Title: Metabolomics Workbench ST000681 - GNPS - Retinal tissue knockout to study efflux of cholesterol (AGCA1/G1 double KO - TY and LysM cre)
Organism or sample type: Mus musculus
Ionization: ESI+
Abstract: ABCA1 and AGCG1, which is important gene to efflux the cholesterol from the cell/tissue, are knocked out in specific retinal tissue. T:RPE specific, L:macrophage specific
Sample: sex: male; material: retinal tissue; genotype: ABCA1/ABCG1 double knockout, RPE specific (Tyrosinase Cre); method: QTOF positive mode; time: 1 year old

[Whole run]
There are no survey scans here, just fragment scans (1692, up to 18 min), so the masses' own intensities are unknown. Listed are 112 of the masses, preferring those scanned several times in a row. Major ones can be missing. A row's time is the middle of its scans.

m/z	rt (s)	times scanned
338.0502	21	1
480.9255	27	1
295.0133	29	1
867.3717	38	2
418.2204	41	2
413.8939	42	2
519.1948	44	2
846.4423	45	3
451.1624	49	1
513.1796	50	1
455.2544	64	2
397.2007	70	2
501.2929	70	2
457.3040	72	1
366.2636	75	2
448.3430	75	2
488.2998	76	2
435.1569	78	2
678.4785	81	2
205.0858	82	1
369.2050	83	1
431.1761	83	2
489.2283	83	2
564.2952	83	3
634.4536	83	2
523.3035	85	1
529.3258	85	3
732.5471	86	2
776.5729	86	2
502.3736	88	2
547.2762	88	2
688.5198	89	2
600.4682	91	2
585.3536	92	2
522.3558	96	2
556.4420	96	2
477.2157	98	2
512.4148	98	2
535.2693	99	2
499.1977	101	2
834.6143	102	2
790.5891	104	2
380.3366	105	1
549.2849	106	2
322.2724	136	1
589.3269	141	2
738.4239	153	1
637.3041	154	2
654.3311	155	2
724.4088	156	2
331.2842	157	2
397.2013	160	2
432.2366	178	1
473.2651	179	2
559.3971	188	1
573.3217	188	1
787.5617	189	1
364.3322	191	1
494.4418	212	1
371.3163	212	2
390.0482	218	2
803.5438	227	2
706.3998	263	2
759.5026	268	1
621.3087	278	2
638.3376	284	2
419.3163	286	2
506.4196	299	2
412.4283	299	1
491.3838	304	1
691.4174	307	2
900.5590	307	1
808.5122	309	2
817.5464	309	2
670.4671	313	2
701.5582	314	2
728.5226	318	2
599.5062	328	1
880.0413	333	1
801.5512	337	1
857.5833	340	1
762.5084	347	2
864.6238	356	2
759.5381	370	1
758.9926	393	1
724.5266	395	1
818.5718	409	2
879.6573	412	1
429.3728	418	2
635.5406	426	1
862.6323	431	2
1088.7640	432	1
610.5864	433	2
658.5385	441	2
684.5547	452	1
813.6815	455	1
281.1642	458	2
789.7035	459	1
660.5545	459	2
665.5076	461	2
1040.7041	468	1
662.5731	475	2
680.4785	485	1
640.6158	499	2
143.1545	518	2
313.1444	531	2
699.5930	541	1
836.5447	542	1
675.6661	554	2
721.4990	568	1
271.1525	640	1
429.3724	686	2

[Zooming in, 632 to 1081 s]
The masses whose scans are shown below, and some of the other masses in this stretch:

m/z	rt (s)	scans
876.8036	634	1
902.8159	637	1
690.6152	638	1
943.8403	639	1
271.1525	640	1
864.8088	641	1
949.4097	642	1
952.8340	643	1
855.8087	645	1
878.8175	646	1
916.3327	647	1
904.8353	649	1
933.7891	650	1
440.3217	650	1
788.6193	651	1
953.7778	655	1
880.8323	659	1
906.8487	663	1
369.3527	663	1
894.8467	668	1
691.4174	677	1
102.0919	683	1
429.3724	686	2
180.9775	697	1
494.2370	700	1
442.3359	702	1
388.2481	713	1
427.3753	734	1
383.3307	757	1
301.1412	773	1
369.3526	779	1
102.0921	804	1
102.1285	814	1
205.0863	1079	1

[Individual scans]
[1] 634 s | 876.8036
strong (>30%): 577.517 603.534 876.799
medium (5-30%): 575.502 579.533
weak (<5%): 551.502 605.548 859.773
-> Level 3: TG 52:2 | C55H102O6 | [M+NH4]+.
Annotated peaks: 551.502 C35H67O4+; 575.502 C37H67O4+; 577.517 C37H69O4+; 579.533 C37H71O4+; 603.534 C39H71O4+; 605.548 C39H73O4+; 859.773 C55H103O6+; 876.799 C55H106NO6+ precursor

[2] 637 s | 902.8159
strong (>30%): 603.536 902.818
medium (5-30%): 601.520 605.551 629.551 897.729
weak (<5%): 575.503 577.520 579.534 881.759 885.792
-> Lipid: TG 54:3 (C57H104O6, [M+NH4]+).
Annotated peaks: 577.520 C37H69O4+; 579.534 C37H71O4+; 601.520 C39H69O4+; 603.536 C39H71O4+; 605.551 C39H73O4+; 629.551 C41H73O4+; 885.792 C57H105O6+; 902.818 C57H108NO6+ precursor

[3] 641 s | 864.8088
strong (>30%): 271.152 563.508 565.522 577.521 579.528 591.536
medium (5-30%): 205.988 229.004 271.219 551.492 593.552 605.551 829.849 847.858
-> Ion formula C54H106NO6+; adduct and structure open. Estimated probability 1.00. Likely class: Glycerolipids.
Annotated peaks: 563.508 C36H67O4+; 565.522 C36H69O4+; 577.521 C37H69O4+; 591.536 C38H71O4+; 593.552 C38H73O4+; 605.551 C39H73O4+

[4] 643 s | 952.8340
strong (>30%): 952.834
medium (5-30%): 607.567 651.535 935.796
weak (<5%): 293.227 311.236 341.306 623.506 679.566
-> [M+NH4]+ of TG 58:6, C61H106O6 (rule-based lipid annotation).
Annotated peaks: 311.236 C22H31O+; 607.567 C39H75O4+; 623.506 C41H67O4+; 651.535 C43H71O4+; 952.834 C61H110NO6+ precursor

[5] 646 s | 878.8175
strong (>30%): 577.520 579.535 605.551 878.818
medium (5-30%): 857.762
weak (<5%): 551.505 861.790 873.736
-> Lipid: TG 52:1 (C55H104O6, [M+NH4]+).
Annotated peaks: 551.505 C35H67O4+; 577.520 C37H69O4+; 579.535 C37H71O4+; 605.551 C39H73O4+; 878.818 C55H108NO6+ precursor

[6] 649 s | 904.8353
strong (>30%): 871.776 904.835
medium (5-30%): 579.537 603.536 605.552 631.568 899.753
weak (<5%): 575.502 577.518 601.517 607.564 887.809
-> Level 3: TG 54:2 | C57H106O6 | [M+NH4]+.
Annotated peaks: 577.518 C37H69O4+; 579.537 C37H71O4+; 603.536 C39H71O4+; 605.552 C39H73O4+; 607.564 C39H75O4+; 631.568 C41H75O4+; 904.835 C57H110NO6+ precursor

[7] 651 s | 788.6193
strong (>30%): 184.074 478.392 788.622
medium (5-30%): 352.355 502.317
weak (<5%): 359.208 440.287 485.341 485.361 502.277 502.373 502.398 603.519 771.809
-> Fragments are those of a phosphatidylcholine. Mass fits PC 36:1, C44H86NO8P, as [M+H]+. Only the total of carbons and double bonds is known.
Annotated peaks: 184.074 C5H15NO4P+; 352.355 C23H46NO+; 478.392 C29H52NO4+; 485.341 C27H50O5P+; 485.361 C24H54O7P+; 788.622 C44H87NO8P+ precursor

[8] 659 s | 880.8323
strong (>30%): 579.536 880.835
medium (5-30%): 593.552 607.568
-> Lipid: TG 52:0 (C55H106O6, [M+NH4]+).
Annotated peaks: 579.536 C37H71O4+; 593.552 C38H73O4+; 607.568 C39H75O4+; 880.835 C55H110NO6+ precursor

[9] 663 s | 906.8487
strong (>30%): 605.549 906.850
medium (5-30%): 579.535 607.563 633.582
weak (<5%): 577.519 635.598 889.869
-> Lipid: TG 54:1 (C57H108O6, [M+NH4]+).
Annotated peaks: 577.519 C37H69O4+; 579.535 C37H71O4+; 605.549 C39H73O4+; 607.563 C39H75O4+; 633.582 C41H77O4+; 635.598 C41H79O4+; 906.850 C57H112NO6+ precursor

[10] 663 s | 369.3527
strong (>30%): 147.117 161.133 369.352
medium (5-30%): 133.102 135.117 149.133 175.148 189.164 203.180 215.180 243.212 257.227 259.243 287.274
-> Ion formula C27H45+; adduct and structure open. Estimated probability 1.00.
Annotated peaks: 133.102 C10H13+; 135.117 C10H15+; 147.117 C11H15+; 149.133 C11H17+; 161.133 C12H17+; 175.148 C13H19+; 189.164 C14H21+; 203.180 C15H23+; 215.180 C16H23+; 243.212 C18H27+; 257.227 C19H29+; 259.243 C19H31+; 287.274 C21H35+; 369.352 C27H45+ precursor

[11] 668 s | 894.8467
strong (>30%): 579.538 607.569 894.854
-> Ion C56H112NO6+, likely [M+NH4]+ of C56H108O6; structure open. Estimated probability 0.99.
Annotated peaks: 579.538 C37H71O4+; 607.569 C39H75O4+; 894.854 C56H112NO6+ precursor

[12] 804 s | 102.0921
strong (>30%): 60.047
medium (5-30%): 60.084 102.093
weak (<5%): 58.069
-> Ion formula probably C5H12NO+. Some main peaks are unassigned, so the spectrum may be mixed.

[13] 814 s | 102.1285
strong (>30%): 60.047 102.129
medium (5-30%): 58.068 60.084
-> Ion formula probably C6H16N+. Some main peaks are unassigned, so the spectrum may be mixed.

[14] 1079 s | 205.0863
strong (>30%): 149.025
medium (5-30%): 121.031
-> Ion C12H13O3+, likely [M+H]+ of C12H12O3; structure open. Estimated probability 0.71.
Annotated peaks: 149.025 C8H5O3+

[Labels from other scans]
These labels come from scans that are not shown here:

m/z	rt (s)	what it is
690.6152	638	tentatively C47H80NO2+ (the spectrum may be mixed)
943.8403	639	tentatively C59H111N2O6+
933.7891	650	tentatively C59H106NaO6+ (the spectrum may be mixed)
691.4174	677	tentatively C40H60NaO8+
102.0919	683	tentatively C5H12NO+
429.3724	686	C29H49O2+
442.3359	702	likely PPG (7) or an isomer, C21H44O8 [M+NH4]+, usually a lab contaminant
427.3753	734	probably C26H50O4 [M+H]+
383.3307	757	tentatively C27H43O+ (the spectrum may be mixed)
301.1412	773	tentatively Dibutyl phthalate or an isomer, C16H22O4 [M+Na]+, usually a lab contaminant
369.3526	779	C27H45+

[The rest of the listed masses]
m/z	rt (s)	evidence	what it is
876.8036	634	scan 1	TG 52:2, C55H102O6 [M+NH4]+
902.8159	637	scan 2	TG 54:3, C57H104O6 [M+NH4]+
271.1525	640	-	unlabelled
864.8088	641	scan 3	C54H106NO6+
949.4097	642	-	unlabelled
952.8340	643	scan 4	TG 58:6, C61H106O6 [M+NH4]+
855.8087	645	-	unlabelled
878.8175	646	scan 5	TG 52:1, C55H104O6 [M+NH4]+
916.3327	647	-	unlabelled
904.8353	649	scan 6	TG 54:2, C57H106O6 [M+NH4]+
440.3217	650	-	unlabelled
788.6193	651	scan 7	PC 36:1, C44H86NO8P [M+H]+
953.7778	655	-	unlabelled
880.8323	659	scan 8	TG 52:0, C55H106O6 [M+NH4]+
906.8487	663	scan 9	TG 54:1, C57H108O6 [M+NH4]+
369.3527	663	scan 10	C27H45+
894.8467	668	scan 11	probably C56H108O6 [M+NH4]+
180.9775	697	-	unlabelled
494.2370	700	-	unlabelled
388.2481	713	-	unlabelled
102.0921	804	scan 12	tentatively C5H12NO+ (the spectrum may be mixed)
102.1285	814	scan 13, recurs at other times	tentatively C6H16N+ (the spectrum may be mixed) (perhaps background, or a peak's tail)
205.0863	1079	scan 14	probably C12H12O3 [M+H]+